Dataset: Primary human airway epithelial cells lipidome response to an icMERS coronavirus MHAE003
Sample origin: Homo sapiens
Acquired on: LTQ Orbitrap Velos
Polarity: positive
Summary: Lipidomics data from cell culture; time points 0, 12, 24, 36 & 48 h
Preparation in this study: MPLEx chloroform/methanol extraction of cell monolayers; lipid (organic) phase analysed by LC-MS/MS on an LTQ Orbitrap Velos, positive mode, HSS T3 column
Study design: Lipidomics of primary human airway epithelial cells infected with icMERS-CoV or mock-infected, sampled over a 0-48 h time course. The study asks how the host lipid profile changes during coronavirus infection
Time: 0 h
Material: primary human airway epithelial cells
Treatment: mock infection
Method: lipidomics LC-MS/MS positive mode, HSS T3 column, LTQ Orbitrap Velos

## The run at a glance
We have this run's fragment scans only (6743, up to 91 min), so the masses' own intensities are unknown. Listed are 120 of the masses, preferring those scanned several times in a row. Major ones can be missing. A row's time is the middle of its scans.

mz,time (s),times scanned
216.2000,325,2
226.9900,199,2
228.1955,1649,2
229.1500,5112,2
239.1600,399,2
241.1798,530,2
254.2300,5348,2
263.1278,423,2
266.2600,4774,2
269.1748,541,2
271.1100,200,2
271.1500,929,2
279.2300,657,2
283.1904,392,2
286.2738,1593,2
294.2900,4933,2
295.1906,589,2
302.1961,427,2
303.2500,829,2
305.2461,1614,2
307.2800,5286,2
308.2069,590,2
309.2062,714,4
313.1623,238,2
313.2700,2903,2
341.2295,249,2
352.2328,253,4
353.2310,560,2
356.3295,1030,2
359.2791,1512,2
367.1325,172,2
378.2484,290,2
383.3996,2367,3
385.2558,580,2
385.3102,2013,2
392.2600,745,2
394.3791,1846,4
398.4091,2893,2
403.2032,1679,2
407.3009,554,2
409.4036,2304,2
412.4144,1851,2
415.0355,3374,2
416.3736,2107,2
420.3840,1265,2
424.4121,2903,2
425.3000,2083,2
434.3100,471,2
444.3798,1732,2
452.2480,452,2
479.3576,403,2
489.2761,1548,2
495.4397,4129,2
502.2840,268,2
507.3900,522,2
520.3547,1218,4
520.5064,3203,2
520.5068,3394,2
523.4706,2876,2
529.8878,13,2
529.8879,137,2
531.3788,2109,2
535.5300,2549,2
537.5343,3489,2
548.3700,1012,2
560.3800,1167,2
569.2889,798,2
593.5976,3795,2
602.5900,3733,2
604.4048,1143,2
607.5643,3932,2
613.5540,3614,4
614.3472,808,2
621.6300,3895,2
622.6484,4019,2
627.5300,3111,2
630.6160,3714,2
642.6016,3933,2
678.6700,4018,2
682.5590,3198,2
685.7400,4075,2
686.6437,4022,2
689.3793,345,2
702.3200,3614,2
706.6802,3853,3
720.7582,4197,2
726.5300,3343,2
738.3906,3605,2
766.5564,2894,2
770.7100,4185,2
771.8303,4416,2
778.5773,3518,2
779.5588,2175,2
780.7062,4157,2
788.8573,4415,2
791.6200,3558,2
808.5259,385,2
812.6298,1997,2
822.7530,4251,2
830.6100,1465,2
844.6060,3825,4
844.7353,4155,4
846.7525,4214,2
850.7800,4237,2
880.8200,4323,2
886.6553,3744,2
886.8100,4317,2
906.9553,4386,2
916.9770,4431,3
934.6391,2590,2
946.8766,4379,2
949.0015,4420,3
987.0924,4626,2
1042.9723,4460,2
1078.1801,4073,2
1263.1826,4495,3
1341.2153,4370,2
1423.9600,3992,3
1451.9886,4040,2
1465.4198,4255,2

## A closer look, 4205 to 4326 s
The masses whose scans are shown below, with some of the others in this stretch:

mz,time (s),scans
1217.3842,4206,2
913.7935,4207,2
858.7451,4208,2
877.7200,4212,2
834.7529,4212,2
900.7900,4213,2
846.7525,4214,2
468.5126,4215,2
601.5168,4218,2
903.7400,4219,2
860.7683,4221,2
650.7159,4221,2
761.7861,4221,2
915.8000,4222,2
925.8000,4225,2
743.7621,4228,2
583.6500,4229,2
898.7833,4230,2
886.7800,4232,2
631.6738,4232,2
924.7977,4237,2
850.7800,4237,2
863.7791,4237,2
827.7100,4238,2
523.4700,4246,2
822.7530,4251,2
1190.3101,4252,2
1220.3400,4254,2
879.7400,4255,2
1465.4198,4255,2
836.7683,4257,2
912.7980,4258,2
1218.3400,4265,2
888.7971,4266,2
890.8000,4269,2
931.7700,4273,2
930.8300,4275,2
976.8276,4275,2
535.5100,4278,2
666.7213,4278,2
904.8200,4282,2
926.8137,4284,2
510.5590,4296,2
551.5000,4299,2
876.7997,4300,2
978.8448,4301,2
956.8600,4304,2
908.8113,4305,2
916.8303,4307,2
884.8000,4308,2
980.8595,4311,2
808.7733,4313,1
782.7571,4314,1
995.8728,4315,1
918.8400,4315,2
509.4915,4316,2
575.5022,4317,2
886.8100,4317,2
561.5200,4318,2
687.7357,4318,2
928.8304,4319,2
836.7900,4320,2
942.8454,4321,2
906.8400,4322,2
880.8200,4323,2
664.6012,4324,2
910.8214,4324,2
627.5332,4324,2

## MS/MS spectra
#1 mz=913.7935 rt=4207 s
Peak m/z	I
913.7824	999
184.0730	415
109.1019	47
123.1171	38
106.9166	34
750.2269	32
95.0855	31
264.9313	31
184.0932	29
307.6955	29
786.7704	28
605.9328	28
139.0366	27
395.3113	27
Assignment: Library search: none. No confident formula. Low-mass fragments fit 123.1171 C9H15+, 109.1019 C8H13+, 95.0855 C7H11+.

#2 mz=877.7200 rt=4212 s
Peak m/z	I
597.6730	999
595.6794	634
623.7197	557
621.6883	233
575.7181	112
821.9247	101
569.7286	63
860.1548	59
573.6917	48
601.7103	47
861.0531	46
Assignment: Composition C55H98NaO6+; not identified further. This scan alone may not settle the call.

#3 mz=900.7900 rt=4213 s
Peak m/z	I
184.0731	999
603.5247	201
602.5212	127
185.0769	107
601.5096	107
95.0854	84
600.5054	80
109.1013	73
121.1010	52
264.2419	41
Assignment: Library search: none. No confident formula. Low-mass fragments fit 121.1010 C9H13+, 109.1013 C8H13+, 95.0854 C7H11+.

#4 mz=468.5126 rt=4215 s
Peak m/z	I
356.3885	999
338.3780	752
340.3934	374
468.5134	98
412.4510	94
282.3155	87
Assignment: Ion formula probably C31H66NO+.
Annotated peaks: 282.3155 C19H40N+ | 338.3780 C23H48N+ | 340.3934 C23H50N+ | 356.3885 C23H50NO+ | 412.4510 C27H58NO+ loss of C4H8 | 468.5134 C31H66NO+ precursor

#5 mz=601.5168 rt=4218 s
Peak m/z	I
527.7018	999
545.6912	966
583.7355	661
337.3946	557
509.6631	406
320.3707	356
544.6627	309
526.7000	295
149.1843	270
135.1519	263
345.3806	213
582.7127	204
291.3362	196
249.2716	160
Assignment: Ion formula probably C39H69O4+. This scan alone may not settle the call.

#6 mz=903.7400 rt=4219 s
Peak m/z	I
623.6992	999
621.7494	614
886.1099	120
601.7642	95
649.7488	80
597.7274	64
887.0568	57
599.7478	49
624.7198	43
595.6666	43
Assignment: Composition C57H100NaO6+; not identified further. This scan alone may not settle the call.

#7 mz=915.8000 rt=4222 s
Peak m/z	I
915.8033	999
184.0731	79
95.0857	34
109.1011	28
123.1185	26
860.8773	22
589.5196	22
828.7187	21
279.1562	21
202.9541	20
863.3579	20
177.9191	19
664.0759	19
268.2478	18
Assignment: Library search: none. No confident formula. Low-mass fragments fit 109.1011 C8H13+, 95.0857 C7H11+.

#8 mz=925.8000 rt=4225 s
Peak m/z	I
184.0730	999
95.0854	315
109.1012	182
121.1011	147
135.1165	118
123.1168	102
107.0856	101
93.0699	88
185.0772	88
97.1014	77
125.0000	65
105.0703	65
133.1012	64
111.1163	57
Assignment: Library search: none. No confident formula. Low-mass fragments fit 135.1165 C10H15+, 133.1012 C10H13+, 123.1168 C9H15+, 121.1011 C9H13+, 111.1163 C8H15+, 109.1012 C8H13+, 107.0856 C8H11+, 105.0703 C8H9+, 97.1014 C7H13+, 95.0854 C7H11+, 93.0699 C7H9+.

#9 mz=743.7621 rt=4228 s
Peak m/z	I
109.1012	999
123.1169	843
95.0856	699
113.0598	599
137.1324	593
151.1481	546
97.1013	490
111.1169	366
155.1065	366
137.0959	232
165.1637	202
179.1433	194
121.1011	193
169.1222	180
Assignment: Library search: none. Tentative formulas, best first: C51H99O2+, score 0.77. Top candidate: [M+H]+ of C51H98O2. If C51H99O2+: fragments: 179.1433 C12H19O+, 169.1222 C10H17O2+, 165.1637 C12H21+, 155.1065 C9H15O2+, 151.1481 C11H19+, 137.1324 C10H17+, 137.0959 C9H13O+, 123.1169 C9H15+, 121.1011 C9H13+, 113.0598 C6H9O2+, 111.1169 C8H15+, 109.1012 C8H13+, 97.1013 C7H13+, 95.0856 C7H11+.

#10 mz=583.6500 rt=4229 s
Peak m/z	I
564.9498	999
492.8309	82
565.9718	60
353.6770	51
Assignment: Likely inorganic or metal-containing ion.

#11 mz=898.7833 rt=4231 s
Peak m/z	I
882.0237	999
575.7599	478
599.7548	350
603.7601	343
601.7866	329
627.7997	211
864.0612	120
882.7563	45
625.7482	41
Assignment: Ion formula probably C57H104NO6+. Some main peaks are unassigned, so the spectrum may be mixed.

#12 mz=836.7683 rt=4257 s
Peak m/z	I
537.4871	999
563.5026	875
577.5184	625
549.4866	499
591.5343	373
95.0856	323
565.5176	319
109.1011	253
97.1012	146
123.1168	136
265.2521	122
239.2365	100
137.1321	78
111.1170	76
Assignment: Lipid: TG 49:1 (C52H98O6, [M+NH4]+).
Annotated peaks: 95.0856 C7H11+ | 97.1012 C7H13+ | 109.1011 C8H13+ | 111.1170 C8H15+ | 123.1168 C9H15+ | 137.1321 C10H17+ | 239.2365 C16H31O+ | 265.2521 C18H33O+ | 537.4871 C34H65O4+ | 549.4866 C35H65O4+ | 563.5026 C36H67O4+ | 565.5176 C36H69O4+ | 577.5184 C37H69O4+ | 591.5343 C38H71O4+

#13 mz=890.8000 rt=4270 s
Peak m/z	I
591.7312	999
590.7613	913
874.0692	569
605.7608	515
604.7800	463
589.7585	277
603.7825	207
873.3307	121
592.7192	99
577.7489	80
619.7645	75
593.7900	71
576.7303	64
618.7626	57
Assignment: Ion formula probably C56H106NO6+. The selected precursor is its M+2 isotope peak.

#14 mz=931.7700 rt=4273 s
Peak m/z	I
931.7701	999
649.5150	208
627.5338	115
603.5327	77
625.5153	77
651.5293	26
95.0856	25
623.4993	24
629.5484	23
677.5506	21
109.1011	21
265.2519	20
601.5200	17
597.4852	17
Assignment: Likely formula C59H104O6 ([M+Na]+, ion C59H104NaO6+).
Annotated peaks: 95.0856 C7H11+ | 109.1011 C8H13+ | 265.2519 C18H33O+ | 623.4993 C39H68NaO4+ | 651.5293 C41H72NaO4+ | 931.7701 C59H104NaO6+ precursor

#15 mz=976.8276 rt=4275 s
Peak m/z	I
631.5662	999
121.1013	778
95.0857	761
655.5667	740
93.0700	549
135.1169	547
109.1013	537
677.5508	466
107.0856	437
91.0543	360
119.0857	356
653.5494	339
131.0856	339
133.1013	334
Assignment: triacylglycerol; TG 60:8; C63H106O6; [M+NH4]+. Sum composition; the individual chains are not resolved.
Annotated peaks: 91.0543 C7H7+ | 93.0700 C7H9+ | 95.0857 C7H11+ | 107.0856 C8H11+ | 109.1013 C8H13+ | 119.0857 C9H11+ | 121.1013 C9H13+ | 131.0856 C10H11+ | 133.1013 C10H13+ | 135.1169 C10H15+ | 631.5662 C41H75O4+ | 653.5494 C43H73O4+ | 655.5667 C43H75O4+ | 677.5508 C45H73O4+

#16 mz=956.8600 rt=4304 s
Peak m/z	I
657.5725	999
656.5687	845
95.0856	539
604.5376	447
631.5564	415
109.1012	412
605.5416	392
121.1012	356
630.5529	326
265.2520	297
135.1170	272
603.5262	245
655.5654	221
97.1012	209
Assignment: Formula only (level 4): ion C61H114NO6+; adduct uncertain.
Annotated peaks: 95.0856 C7H11+ | 97.1012 C7H13+ | 109.1012 C8H13+ | 121.1012 C9H13+ | 135.1170 C10H15+ | 265.2520 C18H33O+ | 631.5564 C40H73NO4+• | 655.5654 C43H75O4+ | 657.5725 C42H75NO4+•

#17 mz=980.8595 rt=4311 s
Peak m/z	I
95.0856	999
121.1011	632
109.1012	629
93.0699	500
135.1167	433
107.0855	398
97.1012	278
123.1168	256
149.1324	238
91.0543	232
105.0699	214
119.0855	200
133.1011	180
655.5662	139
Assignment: Ion formula probably C63H114NO6+.
Annotated peaks: 91.0543 C7H7+ | 93.0699 C7H9+ | 95.0856 C7H11+ | 97.1012 C7H13+ | 105.0699 C8H9+ | 107.0855 C8H11+ | 109.1012 C8H13+ | 119.0855 C9H11+ | 121.1011 C9H13+ | 123.1168 C9H15+ | 133.1011 C10H13+ | 135.1167 C10H15+ | 149.1324 C11H17+ | 655.5662 C43H75O4+

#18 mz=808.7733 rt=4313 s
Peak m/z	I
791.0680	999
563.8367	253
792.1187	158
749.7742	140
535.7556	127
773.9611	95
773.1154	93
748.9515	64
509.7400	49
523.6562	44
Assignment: Ion formula probably C51H102NO5+. Some main peaks are unassigned, so the spectrum may be mixed.

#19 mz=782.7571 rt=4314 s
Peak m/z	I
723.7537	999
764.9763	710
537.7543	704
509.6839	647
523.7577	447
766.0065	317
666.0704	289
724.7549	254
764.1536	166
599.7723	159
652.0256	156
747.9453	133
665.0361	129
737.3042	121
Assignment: Ion formula probably C49H100NO5+. This scan alone may not settle the call.

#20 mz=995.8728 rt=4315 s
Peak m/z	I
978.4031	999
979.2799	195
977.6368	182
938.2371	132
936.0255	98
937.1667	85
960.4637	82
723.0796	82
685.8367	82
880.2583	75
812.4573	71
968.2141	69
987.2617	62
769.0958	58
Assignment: Ion formula probably C63H115N2O6+. This ion alone may not settle the call.

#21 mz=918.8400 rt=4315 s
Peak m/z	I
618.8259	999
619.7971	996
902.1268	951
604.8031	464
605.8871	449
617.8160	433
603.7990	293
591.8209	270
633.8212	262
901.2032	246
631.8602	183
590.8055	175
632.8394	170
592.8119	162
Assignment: Ion formula probably C58H110NO6+. The selected precursor is its M+2 isotope peak.

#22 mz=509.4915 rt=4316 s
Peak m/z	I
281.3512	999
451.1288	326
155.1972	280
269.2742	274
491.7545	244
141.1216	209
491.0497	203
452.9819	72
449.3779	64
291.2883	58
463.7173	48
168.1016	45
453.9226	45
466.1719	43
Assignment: Ion formula probably C33H65O3+. This scan alone may not settle the call.

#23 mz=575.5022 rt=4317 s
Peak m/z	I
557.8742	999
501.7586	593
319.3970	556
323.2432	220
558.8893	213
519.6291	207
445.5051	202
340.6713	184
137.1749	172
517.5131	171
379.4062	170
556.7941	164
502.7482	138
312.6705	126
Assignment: Likely inorganic or metal-containing ion.

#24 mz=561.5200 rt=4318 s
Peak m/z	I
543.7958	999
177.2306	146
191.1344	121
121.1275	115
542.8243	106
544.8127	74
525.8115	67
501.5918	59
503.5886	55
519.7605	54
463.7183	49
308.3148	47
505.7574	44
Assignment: Likely inorganic or metal-containing ion.

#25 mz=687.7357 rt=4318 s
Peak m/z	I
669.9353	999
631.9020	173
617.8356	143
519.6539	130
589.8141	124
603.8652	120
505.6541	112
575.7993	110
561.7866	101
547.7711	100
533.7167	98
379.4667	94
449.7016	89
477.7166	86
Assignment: Likely inorganic or metal-containing ion.

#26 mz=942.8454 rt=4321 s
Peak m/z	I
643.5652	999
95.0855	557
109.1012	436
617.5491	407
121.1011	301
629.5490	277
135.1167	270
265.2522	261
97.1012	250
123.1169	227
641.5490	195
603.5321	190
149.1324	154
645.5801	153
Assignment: Lipid: TG 57:4 (C60H108O6, [M+NH4]+).
Annotated peaks: 95.0855 C7H11+ | 97.1012 C7H13+ | 109.1012 C8H13+ | 121.1011 C9H13+ | 123.1169 C9H15+ | 135.1167 C10H15+ | 149.1324 C11H17+ | 265.2522 C18H33O+ | 603.5321 C39H71O4+ | 617.5491 C40H73O4+ | 629.5490 C41H73O4+ | 641.5490 C42H73O4+ | 643.5652 C42H75O4+ | 645.5801 C42H77O4+

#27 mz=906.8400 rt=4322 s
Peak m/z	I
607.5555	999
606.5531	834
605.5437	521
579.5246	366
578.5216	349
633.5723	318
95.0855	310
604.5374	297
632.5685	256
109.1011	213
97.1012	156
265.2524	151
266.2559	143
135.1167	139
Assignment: Ion formula probably C57H112NO6+. This scan alone may not settle the call.
Annotated peaks: 95.0855 C7H11+ | 97.1012 C7H13+ | 109.1011 C8H13+ | 135.1167 C10H15+ | 265.2524 C18H33O+ | 633.5723 C40H75NO4+•

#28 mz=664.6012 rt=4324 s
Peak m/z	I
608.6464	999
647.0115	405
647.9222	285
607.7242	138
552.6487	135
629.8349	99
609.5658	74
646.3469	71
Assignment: Likely inorganic or metal-containing ion. This scan alone may not settle the call.

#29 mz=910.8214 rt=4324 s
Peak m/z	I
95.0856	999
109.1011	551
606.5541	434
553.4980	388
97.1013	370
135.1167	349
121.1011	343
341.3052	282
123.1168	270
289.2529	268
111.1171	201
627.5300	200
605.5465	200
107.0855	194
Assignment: Ion formula probably C59H108NO5+.
Annotated peaks: 95.0856 C7H11+ | 97.1013 C7H13+ | 107.0855 C8H11+ | 109.1011 C8H13+ | 111.1171 C8H15+ | 121.1011 C9H13+ | 123.1168 C9H15+ | 135.1167 C10H15+ | 289.2529 C20H33O+ | 341.3052 C21H41O3+ | 553.4980 C38H65O2+ | 605.5465 C39H73O4+

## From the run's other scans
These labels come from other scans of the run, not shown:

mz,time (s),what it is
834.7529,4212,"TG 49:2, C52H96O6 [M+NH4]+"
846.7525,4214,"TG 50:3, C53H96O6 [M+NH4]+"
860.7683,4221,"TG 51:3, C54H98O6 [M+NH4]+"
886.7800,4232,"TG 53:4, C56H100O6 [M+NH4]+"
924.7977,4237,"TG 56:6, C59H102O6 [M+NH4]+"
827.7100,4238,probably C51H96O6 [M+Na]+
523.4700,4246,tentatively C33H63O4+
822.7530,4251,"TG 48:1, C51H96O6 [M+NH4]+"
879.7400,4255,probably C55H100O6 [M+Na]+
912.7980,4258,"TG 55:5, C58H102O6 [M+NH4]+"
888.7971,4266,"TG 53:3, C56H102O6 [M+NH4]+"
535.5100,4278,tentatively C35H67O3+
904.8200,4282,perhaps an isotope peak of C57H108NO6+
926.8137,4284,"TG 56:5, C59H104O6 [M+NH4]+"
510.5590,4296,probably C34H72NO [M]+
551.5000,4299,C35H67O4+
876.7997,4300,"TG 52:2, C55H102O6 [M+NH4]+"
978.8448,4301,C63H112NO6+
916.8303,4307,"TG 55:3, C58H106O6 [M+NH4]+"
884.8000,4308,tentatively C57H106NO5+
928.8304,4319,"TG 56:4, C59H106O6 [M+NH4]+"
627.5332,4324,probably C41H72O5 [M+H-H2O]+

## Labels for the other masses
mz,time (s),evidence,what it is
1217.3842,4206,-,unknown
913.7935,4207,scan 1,unknown
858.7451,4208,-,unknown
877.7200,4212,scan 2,probably C55H98NaO6+
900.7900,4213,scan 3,unknown
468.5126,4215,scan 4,tentatively C31H66NO+
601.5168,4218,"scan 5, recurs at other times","tentatively C39H69O4+ (perhaps background, or a peak's tail)"
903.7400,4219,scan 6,probably C57H100NaO6+
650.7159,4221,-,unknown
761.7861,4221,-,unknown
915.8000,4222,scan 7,unknown
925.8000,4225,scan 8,unknown
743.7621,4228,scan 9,unknown
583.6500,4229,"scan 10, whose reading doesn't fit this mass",unknown
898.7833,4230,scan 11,tentatively C57H104NO6+ (the spectrum may be mixed)
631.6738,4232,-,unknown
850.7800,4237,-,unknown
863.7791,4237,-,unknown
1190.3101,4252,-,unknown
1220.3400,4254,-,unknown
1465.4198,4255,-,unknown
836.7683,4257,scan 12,"TG 49:1, C52H98O6 [M+NH4]+"
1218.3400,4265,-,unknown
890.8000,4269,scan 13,perhaps an isotope peak of C56H106NO6+
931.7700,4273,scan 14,probably C59H104O6 [M+Na]+
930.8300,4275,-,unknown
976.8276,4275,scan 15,"TG 60:8, C63H106O6 [M+NH4]+"
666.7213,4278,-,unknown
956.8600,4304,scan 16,C61H114NO6+
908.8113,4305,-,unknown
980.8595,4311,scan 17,tentatively C63H114NO6+
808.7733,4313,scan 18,tentatively C51H102NO5+ (the spectrum may be mixed)
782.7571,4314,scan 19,tentatively C49H100NO5+
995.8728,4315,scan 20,tentatively C63H115N2O6+
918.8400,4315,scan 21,perhaps an isotope peak of C58H110NO6+
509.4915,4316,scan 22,tentatively C33H65O3+
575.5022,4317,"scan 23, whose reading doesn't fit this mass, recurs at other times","unknown (perhaps background, or a peak's tail)"
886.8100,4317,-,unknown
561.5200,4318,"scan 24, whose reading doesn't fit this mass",unknown
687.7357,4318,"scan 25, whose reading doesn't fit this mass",unknown
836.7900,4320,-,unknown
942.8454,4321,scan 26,"TG 57:4, C60H108O6 [M+NH4]+"
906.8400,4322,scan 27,tentatively C57H112NO6+
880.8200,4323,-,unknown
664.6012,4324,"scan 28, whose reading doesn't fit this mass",unknown
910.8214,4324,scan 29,tentatively C59H108NO5+